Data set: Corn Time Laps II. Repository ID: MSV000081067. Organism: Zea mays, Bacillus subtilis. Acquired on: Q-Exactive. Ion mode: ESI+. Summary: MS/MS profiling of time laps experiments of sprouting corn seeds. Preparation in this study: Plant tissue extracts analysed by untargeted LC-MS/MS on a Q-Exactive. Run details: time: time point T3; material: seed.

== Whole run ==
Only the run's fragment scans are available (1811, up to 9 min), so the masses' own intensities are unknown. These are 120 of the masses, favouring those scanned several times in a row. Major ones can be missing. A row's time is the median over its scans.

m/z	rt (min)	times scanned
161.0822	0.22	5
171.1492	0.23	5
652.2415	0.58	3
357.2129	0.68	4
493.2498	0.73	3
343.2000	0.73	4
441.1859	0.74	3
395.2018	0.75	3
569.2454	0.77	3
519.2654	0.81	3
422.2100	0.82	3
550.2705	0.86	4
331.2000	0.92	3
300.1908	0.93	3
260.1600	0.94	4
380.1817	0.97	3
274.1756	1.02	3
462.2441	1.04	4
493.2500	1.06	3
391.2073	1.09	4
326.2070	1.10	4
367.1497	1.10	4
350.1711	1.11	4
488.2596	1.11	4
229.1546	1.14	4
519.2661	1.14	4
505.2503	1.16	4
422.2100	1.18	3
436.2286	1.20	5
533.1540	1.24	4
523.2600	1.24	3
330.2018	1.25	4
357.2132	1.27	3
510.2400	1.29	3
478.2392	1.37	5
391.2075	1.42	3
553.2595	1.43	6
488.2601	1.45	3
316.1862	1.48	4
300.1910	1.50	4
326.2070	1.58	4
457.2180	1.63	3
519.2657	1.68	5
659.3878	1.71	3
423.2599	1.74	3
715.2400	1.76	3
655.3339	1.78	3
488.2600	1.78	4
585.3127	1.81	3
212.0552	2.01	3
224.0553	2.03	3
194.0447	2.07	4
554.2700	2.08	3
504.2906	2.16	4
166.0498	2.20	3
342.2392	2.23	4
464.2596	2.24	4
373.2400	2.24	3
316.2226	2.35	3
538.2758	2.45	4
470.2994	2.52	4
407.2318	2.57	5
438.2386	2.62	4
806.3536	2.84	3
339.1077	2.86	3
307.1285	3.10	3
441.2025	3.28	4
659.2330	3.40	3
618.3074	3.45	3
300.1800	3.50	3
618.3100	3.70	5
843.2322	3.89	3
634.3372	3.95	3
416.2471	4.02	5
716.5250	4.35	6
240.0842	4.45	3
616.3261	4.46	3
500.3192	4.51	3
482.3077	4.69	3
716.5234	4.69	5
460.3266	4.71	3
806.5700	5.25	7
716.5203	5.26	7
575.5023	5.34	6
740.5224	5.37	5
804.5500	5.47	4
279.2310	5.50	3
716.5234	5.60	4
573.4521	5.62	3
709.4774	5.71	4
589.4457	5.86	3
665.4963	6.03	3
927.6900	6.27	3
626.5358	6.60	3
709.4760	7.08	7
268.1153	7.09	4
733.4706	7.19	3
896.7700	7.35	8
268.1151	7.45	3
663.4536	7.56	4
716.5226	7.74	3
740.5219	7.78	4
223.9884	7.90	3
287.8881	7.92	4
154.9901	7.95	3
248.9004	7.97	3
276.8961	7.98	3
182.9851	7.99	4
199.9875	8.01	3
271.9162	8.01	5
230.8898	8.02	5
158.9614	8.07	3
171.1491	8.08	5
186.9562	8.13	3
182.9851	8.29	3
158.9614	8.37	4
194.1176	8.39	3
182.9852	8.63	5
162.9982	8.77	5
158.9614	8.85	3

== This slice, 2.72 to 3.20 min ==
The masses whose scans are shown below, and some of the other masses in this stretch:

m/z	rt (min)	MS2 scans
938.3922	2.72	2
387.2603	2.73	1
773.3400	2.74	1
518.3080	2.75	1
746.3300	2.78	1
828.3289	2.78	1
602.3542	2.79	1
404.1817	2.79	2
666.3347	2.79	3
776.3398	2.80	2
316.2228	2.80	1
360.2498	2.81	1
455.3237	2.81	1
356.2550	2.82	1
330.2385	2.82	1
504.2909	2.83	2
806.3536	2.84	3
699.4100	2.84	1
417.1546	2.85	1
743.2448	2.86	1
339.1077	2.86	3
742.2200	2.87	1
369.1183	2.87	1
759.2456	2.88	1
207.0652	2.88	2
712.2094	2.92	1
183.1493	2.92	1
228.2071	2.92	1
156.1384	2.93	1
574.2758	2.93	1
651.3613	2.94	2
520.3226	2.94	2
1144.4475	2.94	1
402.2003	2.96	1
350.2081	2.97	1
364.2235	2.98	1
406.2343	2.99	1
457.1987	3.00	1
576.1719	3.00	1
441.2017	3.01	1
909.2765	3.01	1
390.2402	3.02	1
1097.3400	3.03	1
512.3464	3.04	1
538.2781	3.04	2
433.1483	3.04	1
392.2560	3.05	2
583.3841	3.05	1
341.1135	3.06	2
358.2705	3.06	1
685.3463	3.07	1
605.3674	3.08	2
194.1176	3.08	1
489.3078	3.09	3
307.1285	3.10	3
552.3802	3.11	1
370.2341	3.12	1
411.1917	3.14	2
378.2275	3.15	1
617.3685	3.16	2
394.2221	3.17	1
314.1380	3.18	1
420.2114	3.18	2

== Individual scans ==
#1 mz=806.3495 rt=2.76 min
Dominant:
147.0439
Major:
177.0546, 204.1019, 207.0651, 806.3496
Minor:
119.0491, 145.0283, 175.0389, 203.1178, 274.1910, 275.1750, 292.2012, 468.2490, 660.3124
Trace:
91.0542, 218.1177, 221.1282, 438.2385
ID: Ion C42H52N3O13+, likely [M+H]+ of C42H51N3O13; structure open.
Peak assignments: m/z 806.3496 C42H52N3O13+ (precursor) | m/z 660.3124 C33H46N3O11+ (C9H6O2 lost) | m/z 468.2490 C26H34N3O5+ | m/z 438.2385 C25H32N3O4+ | m/z 292.2012 C16H26N3O2+ | m/z 275.1750 C16H23N2O2+ | m/z 274.1910 C16H24N3O+ | m/z 218.1177 C13H16NO2+ | m/z 207.0651 C11H11O4+ | m/z 204.1019 C12H14NO2+ | m/z 203.1178 C12H15N2O+ | m/z 177.0546 C10H9O3+ | m/z 175.0389 C10H7O3+ | m/z 147.0439 C9H7O2+ | m/z 145.0283 C9H5O2+ | m/z 119.0491 C8H7O+

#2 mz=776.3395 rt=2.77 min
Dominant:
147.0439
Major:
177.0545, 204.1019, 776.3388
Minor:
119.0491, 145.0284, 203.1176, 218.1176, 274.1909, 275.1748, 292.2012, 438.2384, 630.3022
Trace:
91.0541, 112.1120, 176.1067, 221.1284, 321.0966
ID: Ion C41H50N3O12+, likely [M+H]+ of C41H49N3O12; structure open.
Peak assignments: m/z 776.3388 C41H50N3O12+ (precursor) | m/z 630.3022 C32H44N3O10+ (C9H6O2 lost) | m/z 438.2384 C25H32N3O4+ | m/z 292.2012 C16H26N3O2+ | m/z 275.1748 C16H23N2O2+ | m/z 274.1909 C16H24N3O+ | m/z 218.1176 C13H16NO2+ | m/z 204.1019 C12H14NO2+ | m/z 203.1176 C12H15N2O+ | m/z 177.0545 C10H9O3+ | m/z 147.0439 C9H7O2+ | m/z 145.0284 C9H5O2+ | m/z 119.0491 C8H7O+

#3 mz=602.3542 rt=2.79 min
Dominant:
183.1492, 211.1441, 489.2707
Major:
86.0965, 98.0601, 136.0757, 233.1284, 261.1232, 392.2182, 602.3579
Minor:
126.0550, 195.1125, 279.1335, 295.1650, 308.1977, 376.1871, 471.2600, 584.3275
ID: Ion C31H48N5O7+, likely [M+H]+ of C31H47N5O7; structure open. Class: Polypeptides.
Peak assignments: m/z 602.3579 C31H48N5O7+ (precursor) | m/z 489.2707 C25H37N4O6+ (C6H11NO lost) | m/z 471.2600 C25H35N4O5+ (C6H13NO2 lost) | m/z 392.2182 C20H30N3O5+ | m/z 376.1871 C19H26N3O5+ | m/z 308.1977 C16H26N3O3+ | m/z 295.1650 C15H23N2O4+ | m/z 279.1335 C14H19N2O4+ | m/z 261.1232 C14H17N2O3+ | m/z 233.1284 C13H17N2O2+ | m/z 211.1441 C11H19N2O2+ | m/z 195.1125 C10H15N2O2+ | m/z 183.1492 C10H19N2O+ | m/z 136.0757 C8H10NO+ | m/z 126.0550 C6H8NO2+ | m/z 98.0601 C5H8NO+ | m/z 86.0965 C5H12N+

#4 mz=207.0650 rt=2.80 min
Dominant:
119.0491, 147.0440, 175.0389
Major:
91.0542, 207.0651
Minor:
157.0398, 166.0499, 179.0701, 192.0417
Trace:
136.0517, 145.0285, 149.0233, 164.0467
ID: Ion formula C11H11O4+; adduct and structure open. Class: Cinnamic acids and derivatives. May be an in-source fragment.
Peak assignments: m/z 207.0651 C11H11O4+ (precursor) | m/z 179.0701 C10H11O3+ (CO lost) | m/z 175.0389 C10H7O3+ (CH4O lost) | m/z 147.0440 C9H7O2+ (C2H4O2 lost) | m/z 119.0491 C8H7O+ (C3H4O3 lost) | m/z 91.0542 C7H7+ (C4H4O4 lost)

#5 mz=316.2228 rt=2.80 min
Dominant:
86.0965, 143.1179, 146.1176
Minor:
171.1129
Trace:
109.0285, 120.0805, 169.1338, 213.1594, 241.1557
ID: Ion C15H30N3O4+, likely [M+H]+ of C15H29N3O4; structure open.
Peak assignments: m/z 213.1594 C11H21N2O2+ (C4H9NO2 lost) | m/z 171.1129 C8H15N2O2+ (C7H15NO2 lost) | m/z 146.1176 C7H16NO2+ (C8H14N2O2 lost) | m/z 143.1179 C7H15N2O+ (C8H15NO3 lost) | m/z 86.0965 C5H12N+

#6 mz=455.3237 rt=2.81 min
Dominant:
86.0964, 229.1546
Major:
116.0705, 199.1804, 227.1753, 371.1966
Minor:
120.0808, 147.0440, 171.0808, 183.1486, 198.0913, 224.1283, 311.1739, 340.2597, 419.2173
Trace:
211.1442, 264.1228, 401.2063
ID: Ion C23H43N4O5+, likely [M+H]+ of C23H42N4O5; structure open. Class: Polypeptides.
Peak assignments: m/z 340.2597 C18H34N3O3+ (C5H9NO2 lost) | m/z 229.1546 C11H21N2O3+ | m/z 227.1753 C12H23N2O2+ | m/z 224.1283 C12H18NO3+ | m/z 211.1442 C11H19N2O2+ | m/z 199.1804 C11H23N2O+ | m/z 198.0913 C13H12NO+ | m/z 183.1486 C10H19N2O+ | m/z 171.0808 C12H11O+ | m/z 147.0440 C9H7O2+ | m/z 120.0808 C8H10N+ | m/z 116.0705 C5H10NO2+ | m/z 86.0964 C5H12N+

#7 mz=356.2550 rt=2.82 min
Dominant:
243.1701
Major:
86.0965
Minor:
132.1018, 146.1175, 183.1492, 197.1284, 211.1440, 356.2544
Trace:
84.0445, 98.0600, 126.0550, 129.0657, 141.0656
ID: Ion C18H34N3O4+, likely [M+H]+ of C18H33N3O4; structure open.
Peak assignments: m/z 356.2544 C18H34N3O4+ (precursor) | m/z 243.1701 C12H23N2O3+ (C6H11NO lost) | m/z 211.1440 C11H19N2O2+ (C7H15NO2 lost) | m/z 197.1284 C10H17N2O2+ (C8H17NO2 lost) | m/z 183.1492 C10H19N2O+ (C8H15NO3 lost) | m/z 146.1175 C7H16NO2+ | m/z 132.1018 C6H14NO2+ | m/z 86.0965 C5H12N+

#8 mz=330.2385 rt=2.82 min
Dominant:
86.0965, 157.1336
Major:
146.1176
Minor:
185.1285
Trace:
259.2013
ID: Ion C16H32N3O4+, likely [M+H]+ of C16H31N3O4; structure open. Class: Polypeptides.
Peak assignments: m/z 259.2013 C13H27N2O3+ (C3H5NO lost) | m/z 185.1285 C9H17N2O2+ (C7H15NO2 lost) | m/z 157.1336 C8H17N2O+ (C8H15NO3 lost) | m/z 146.1176 C7H16NO2+ (C9H16N2O2 lost) | m/z 86.0965 C5H12N+

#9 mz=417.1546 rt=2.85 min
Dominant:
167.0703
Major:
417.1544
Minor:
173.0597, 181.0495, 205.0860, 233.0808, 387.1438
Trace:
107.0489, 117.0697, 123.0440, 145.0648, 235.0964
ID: Ion formula C22H25O8+; adduct and structure open. Class: Furanoid lignans.
Peak assignments: m/z 417.1544 C22H25O8+ (precursor) | m/z 387.1438 C21H23O7+ (CH2O lost) | m/z 235.0964 C13H15O4+ (C9H10O4 lost) | m/z 233.0808 C13H13O4+ (C9H12O4 lost) | m/z 205.0860 C12H13O3+ | m/z 181.0495 C9H9O4+ | m/z 173.0597 C11H9O2+ | m/z 167.0703 C9H11O3+ | m/z 145.0648 C10H9O+

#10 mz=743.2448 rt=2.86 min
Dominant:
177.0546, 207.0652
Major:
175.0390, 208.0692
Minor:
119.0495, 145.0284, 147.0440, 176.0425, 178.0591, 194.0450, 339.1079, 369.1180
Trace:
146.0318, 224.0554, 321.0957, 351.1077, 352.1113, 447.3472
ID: Tentative formulas, best first: C39H39N2O13+, score 0.10; C27H43N4O20+, score 0.08. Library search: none.

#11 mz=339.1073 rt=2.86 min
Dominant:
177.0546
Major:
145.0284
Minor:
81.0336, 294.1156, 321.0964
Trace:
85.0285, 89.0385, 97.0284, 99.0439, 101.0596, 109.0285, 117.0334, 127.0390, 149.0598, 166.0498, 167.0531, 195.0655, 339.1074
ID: Ion formula C16H19O8+; adduct and structure open. Class: Cinnamic acids and derivatives.
Peak assignments: m/z 339.1074 C16H19O8+ (precursor) | m/z 321.0964 C16H17O7+ (H2O lost) | m/z 177.0546 C10H9O3+ (C6H10O5 lost) | m/z 145.0284 C9H5O2+ (C7H14O6 lost) | m/z 81.0336 C5H5O+

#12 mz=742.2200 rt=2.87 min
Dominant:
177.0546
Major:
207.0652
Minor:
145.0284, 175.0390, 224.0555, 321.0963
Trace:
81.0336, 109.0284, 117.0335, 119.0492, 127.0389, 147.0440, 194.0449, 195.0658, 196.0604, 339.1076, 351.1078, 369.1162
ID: Tentative formulas, best first: C32H40NO19+, score 0.66. Top candidate: [M+NH4]+ of C32H36O19. Under C32H40NO19+: peaks explained: 339.1076 C16H19O8+, 321.0963 C16H17O7+, 224.0555 C10H10NO5+, 207.0652 C11H11O4+, 194.0449 C9H8NO4+, 177.0546 C10H9O3+, 175.0390 C10H7O3+, 145.0284 C9H5O2+. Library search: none.

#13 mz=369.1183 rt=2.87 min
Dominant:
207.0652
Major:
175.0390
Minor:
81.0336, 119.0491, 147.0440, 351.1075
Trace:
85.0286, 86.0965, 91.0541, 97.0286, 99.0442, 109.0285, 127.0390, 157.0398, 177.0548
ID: Ion formula C17H21O9+; adduct and structure open. Class: Cinnamic acids and derivatives.
Peak assignments: m/z 351.1075 C17H19O8+ (H2O lost) | m/z 207.0652 C11H11O4+ (C6H10O5 lost) | m/z 175.0390 C10H7O3+ (C7H14O6 lost) | m/z 147.0440 C9H7O2+ | m/z 119.0491 C8H7O+ | m/z 109.0285 C6H5O2+ | m/z 91.0541 C7H7+ | m/z 81.0336 C5H5O+

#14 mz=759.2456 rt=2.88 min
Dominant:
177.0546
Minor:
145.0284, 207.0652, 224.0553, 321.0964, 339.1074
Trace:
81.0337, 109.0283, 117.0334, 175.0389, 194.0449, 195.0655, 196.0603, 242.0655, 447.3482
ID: Tentative formulas, best first: C29H47N2O19S+, score 0.84; C33H47N2O14S2+, score 0.14. Under C29H47N2O19S+: fragment formulas: 339.1074 C16H19O8+, 224.0553 C10H10NO5+, 207.0652 C11H11O4+, 177.0546 C10H9O3+, 145.0284 C9H5O2+. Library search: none.

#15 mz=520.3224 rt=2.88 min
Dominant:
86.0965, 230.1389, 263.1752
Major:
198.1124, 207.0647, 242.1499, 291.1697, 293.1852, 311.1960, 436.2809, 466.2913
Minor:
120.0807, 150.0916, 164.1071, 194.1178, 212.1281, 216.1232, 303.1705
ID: Ion formula C24H46N3O9+; adduct and structure open. This ion alone may not settle the call.
Peak assignments: m/z 466.2913 C24H40N3O6+ (3 H2O lost) | m/z 436.2809 C23H38N3O5+ | m/z 311.1960 C16H27N2O4+ | m/z 263.1752 C15H23N2O2+ | m/z 242.1499 C11H20N3O3+ | m/z 230.1389 C11H20NO4+ | m/z 216.1232 C10H18NO4+ | m/z 212.1281 C11H18NO3+ | m/z 207.0647 C11H11O4+ | m/z 198.1124 C10H16NO3+ | m/z 194.1178 C11H16NO2+ | m/z 164.1071 C10H14NO+ | m/z 150.0916 C9H12NO+ | m/z 120.0807 C8H10N+ | m/z 86.0965 C5H12N+

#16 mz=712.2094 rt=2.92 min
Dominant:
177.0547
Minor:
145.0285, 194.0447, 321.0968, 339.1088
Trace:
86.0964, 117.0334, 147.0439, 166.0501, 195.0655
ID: Tentative formulas, best first: C31H38NO18+, score 0.43. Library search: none.

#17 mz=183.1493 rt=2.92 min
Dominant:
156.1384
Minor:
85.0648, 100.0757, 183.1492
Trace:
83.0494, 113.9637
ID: Ion C10H19N2O+, likely [M+H]+ of C10H18N2O; structure open.
Peak assignments: m/z 183.1492 C10H19N2O+ (precursor) | m/z 156.1384 C9H18NO+ (HCN lost) | m/z 100.0757 C5H10NO+ (C5H9N lost) | m/z 85.0648 C5H9O+ (C5H10N2 lost)

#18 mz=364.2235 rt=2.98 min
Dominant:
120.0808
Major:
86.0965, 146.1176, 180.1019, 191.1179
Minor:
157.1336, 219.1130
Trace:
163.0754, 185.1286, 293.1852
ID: Ion C19H30N3O4+, likely [M+H]+ of C19H29N3O4; structure open. Class: Polypeptides.
Structure candidates for C19H29N3O4 [M+H]+, most likely first: COC(=O)C(CC(C)C)NC(=O)C(Cc1ccccc1)NC(=O)C(C)N (in silico): 0.14 | not listed: 0.86
Peak assignments: m/z 293.1852 C16H25N2O3+ (C3H5NO lost) | m/z 219.1130 C12H15N2O2+ (C7H15NO2 lost) | m/z 191.1179 C11H15N2O+ (C8H15NO3 lost) | m/z 185.1286 C9H17N2O2+ (C10H13NO2 lost) | m/z 180.1019 C10H14NO2+ (C9H16N2O2 lost) | m/z 157.1336 C8H17N2O+ | m/z 146.1176 C7H16NO2+ | m/z 120.0808 C8H10N+ | m/z 86.0965 C5H12N+

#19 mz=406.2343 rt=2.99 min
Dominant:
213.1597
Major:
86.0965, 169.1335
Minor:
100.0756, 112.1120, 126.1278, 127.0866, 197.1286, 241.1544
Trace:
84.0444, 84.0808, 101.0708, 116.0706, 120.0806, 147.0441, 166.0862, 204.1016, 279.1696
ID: Ion C21H32N3O5+, likely [M+H]+ of C21H31N3O5; structure open.
Peak assignments: m/z 279.1696 C15H23N2O3+ (C6H9NO2 lost) | m/z 241.1544 C12H21N2O3+ (C9H11NO2 lost) | m/z 213.1597 C11H21N2O2+ (C10H11NO3 lost) | m/z 197.1286 C10H17N2O2+ | m/z 169.1335 C9H17N2O+ | m/z 127.0866 C6H11N2O+ | m/z 126.1278 C8H16N+ | m/z 120.0806 C8H10N+ | m/z 112.1120 C7H14N+ | m/z 100.0756 C5H10NO+ | m/z 86.0965 C5H12N+ | m/z 84.0808 C5H10N+ | m/z 84.0444 C4H6NO+

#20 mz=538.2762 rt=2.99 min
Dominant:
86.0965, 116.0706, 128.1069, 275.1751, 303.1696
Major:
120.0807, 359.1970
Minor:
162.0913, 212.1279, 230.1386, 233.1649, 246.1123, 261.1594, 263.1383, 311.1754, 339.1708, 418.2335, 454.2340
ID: Ion C26H40N3O9+, likely [M+H]+ of C26H39N3O9; structure open. Class: Carboxylic acids and derivatives.
Peak assignments: m/z 454.2340 C25H32N3O5+ | m/z 418.2335 C22H32N3O5+ (C4H8O4 lost) | m/z 359.1970 C20H27N2O4+ (C6H13NO5 lost) | m/z 311.1754 C19H23N2O2+ | m/z 303.1696 C17H23N2O3+ | m/z 275.1751 C16H23N2O2+ | m/z 263.1383 C14H19N2O3+ | m/z 261.1594 C15H21N2O2+ | m/z 246.1123 C14H16NO3+ | m/z 233.1649 C14H21N2O+ | m/z 230.1386 C11H20NO4+ | m/z 212.1279 C11H18NO3+ | m/z 162.0913 C10H12NO+ | m/z 128.1069 C7H14NO+ | m/z 120.0807 C8H10N+ | m/z 116.0706 C5H10NO2+ | m/z 86.0965 C5H12N+

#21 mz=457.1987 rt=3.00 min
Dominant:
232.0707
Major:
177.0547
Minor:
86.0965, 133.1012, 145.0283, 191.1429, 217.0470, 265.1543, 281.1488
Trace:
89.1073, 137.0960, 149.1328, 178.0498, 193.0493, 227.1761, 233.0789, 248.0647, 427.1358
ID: Small ions: 133.1012 C10H13+, 86.0965 C5H12N+. No confident formula. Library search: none.

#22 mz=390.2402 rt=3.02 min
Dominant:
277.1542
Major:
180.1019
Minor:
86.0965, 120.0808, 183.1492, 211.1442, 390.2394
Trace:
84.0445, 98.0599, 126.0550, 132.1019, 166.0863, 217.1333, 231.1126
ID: Ion C21H32N3O4+, likely [M+H]+ of C21H31N3O4; structure open.
Structure candidates for C21H31N3O4 [M+H]+, most likely first: COC(=O)C(Cc1ccccc1)NC(=O)C1CCCN1C(=O)C(N)CC(C)C (in silico): 0.18 | CCC(C)C(N)C(=O)N1CCCC1C(=O)NC(Cc1ccccc1)C(=O)OC (in silico): 0.03 | not listed: 0.79
Peak assignments: m/z 390.2394 C21H32N3O4+ (precursor) | m/z 277.1542 C15H21N2O3+ (C6H11NO lost) | m/z 211.1442 C11H19N2O2+ (C10H13NO2 lost) | m/z 183.1492 C10H19N2O+ | m/z 180.1019 C10H14NO2+ | m/z 120.0808 C8H10N+ | m/z 98.0599 C5H8NO+ | m/z 86.0965 C5H12N+

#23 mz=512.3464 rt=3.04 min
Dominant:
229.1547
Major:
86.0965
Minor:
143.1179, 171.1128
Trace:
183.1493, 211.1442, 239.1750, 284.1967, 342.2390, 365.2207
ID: Ion C25H46N5O6+, likely [M+H]+ of C25H45N5O6; structure open.
Peak assignments: m/z 342.2390 C17H32N3O4+ (C8H14N2O2 lost) | m/z 229.1547 C11H21N2O3+ | m/z 171.1128 C8H15N2O2+ | m/z 143.1179 C7H15N2O+ | m/z 86.0965 C5H12N+

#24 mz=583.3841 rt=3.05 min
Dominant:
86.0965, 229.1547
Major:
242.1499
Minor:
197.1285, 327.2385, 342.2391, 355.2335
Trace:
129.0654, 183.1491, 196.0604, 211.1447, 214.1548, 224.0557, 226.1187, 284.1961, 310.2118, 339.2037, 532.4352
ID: Ion C28H51N6O7+, likely [M+H]+ of C28H50N6O7; structure open. Class: Polypeptides.
Peak assignments: m/z 355.2335 C17H31N4O4+ | m/z 342.2391 C17H32N3O4+ | m/z 327.2385 C16H31N4O3+ | m/z 242.1499 C11H20N3O3+ | m/z 229.1547 C11H21N2O3+ | m/z 214.1548 C10H20N3O2+ | m/z 197.1285 C10H17N2O2+ | m/z 86.0965 C5H12N+

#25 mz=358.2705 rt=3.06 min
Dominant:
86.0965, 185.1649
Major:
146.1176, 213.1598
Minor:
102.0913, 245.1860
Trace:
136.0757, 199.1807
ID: Ion C18H36N3O4+, likely [M+H]+ of C18H35N3O4; structure open. Class: Polypeptides.
Peak assignments: m/z 245.1860 C12H25N2O3+ (C6H11NO lost) | m/z 213.1598 C11H21N2O2+ (C7H15NO2 lost) | m/z 185.1649 C10H21N2O+ (C8H15NO3 lost) | m/z 146.1176 C7H16NO2+ | m/z 102.0913 C5H12NO+ | m/z 86.0965 C5H12N+

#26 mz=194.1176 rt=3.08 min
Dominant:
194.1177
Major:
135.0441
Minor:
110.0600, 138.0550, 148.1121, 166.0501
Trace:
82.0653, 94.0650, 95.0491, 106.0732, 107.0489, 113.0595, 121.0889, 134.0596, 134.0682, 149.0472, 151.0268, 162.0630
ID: Ion C11H16NO2+, likely [M+H]+ of C11H15NO2; structure open. Class: Carboxylic acids and derivatives.
Structure candidates for C11H15NO2 [M+H]+, most likely first: Isobutamben, CC(C)COC(=O)c1ccc(N)cc1: 0.31 | 2-phenyl-2-(propylamino)acetic acid, CCCNC(C(=O)O)c1ccccc1: 0.07 | not listed: 0.62
Peak assignments: m/z 194.1177 C11H16NO2+ (precursor) | m/z 148.1121 C10H14N+ (CH2O2 lost) | m/z 138.0550 C7H8NO2+ (C4H8 lost) | m/z 135.0441 C8H7O2+ (C3H9N lost) | m/z 110.0600 C6H8NO+ (C5H8O lost) | m/z 107.0489 C7H7O+ (C4H9NO lost) | m/z 95.0491 C6H7O+ (C5H9NO lost) | m/z 94.0650 C6H8N+ (C5H8O2 lost) | m/z 82.0653 C5H8N+ (C6H8O2 lost)

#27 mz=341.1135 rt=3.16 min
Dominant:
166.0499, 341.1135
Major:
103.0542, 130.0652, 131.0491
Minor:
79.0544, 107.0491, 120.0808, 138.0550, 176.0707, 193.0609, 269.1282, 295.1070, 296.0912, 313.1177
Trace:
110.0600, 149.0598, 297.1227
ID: Best ion formula, uncertain: C18H17N2O5+.
Peak assignments: m/z 341.1135 C18H17N2O5+ (precursor) | m/z 313.1177 C17H17N2O4+ (CO lost) | m/z 297.1227 C17H17N2O3+ (CO2 lost) | m/z 296.0912 C17H14NO4+ (CH3NO lost) | m/z 295.1070 C17H15N2O3+ (CH2O2 lost) | m/z 269.1282 C16H17N2O2+ (C2O3 lost) | m/z 193.0609 C9H9N2O3+ (C9H8O2 lost) | m/z 176.0707 C10H10NO2+ (C8H7NO3 lost) | m/z 166.0499 C8H8NO3+ (C10H9NO2 lost) | m/z 149.0598 C9H9O2+ (C9H8N2O3 lost) | m/z 138.0550 C7H8NO2+ | m/z 131.0491 C9H7O+ | m/z 130.0652 C9H8N+ | m/z 120.0808 C8H10N+ | m/z 110.0600 C6H8NO+ | m/z 107.0491 C7H7O+ | m/z 103.0542 C8H7+ | m/z 79.0544 C6H7+

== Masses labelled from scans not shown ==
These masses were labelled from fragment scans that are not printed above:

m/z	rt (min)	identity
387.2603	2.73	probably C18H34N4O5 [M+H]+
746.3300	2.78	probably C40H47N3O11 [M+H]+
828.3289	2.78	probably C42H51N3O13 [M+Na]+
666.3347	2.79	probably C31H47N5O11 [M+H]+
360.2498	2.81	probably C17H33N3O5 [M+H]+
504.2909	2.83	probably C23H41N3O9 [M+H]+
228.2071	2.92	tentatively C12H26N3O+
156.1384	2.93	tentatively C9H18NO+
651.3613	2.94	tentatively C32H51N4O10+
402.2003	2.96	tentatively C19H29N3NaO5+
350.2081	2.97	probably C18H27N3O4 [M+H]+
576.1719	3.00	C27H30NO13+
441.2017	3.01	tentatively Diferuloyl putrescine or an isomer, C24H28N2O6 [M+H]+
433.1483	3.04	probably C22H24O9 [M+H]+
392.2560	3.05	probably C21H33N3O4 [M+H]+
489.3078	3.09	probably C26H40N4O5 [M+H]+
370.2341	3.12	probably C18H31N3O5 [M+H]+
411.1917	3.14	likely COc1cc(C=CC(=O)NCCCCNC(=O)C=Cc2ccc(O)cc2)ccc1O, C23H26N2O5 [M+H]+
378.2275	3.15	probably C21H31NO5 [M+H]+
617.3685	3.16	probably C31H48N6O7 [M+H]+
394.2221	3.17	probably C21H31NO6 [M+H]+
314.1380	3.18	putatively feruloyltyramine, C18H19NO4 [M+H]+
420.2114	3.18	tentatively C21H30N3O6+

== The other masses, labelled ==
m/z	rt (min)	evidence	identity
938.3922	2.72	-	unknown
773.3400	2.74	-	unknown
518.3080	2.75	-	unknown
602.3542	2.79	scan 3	probably C31H47N5O7 [M+H]+
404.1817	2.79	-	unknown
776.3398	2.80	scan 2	probably C41H49N3O12 [M+H]+
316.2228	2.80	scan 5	probably C15H29N3O4 [M+H]+
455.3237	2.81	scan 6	probably C23H42N4O5 [M+H]+
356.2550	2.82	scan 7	probably C18H33N3O4 [M+H]+
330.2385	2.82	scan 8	probably C16H31N3O4 [M+H]+
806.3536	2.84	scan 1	probably C42H51N3O13 [M+H]+
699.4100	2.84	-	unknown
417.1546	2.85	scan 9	C22H25O8+
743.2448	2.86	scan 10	unknown
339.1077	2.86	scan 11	C16H19O8+
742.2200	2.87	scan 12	unknown
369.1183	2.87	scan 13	C17H21O9+
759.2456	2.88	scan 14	unknown
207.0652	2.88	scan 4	C11H11O4+
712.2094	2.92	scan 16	unknown
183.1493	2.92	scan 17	probably C10H18N2O [M+H]+
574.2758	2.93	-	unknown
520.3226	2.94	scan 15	probably C24H46N3O9+
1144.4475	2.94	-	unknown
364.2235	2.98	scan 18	probably C19H29N3O4 [M+H]+
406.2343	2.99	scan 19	probably C21H31N3O5 [M+H]+
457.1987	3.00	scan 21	unknown
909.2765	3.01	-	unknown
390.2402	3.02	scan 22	probably C21H31N3O4 [M+H]+
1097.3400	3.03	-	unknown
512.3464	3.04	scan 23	probably C25H45N5O6 [M+H]+
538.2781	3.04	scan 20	probably C26H39N3O9 [M+H]+
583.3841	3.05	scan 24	probably C28H50N6O7 [M+H]+
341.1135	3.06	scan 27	tentatively C18H17N2O5+
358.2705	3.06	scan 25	probably C18H35N3O4 [M+H]+
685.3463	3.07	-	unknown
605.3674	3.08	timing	probably [M+Na]+ of the molecule that gives 583.3841 (C28H50N6O7)
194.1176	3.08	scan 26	probably C11H15NO2 [M+H]+
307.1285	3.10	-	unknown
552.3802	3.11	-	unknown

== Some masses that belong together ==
- At 3.05 min, 2 masses probably come from one molecule, C28H50N6O7: 583.3841 [M+H]+ and 605.3674 [M+Na]+.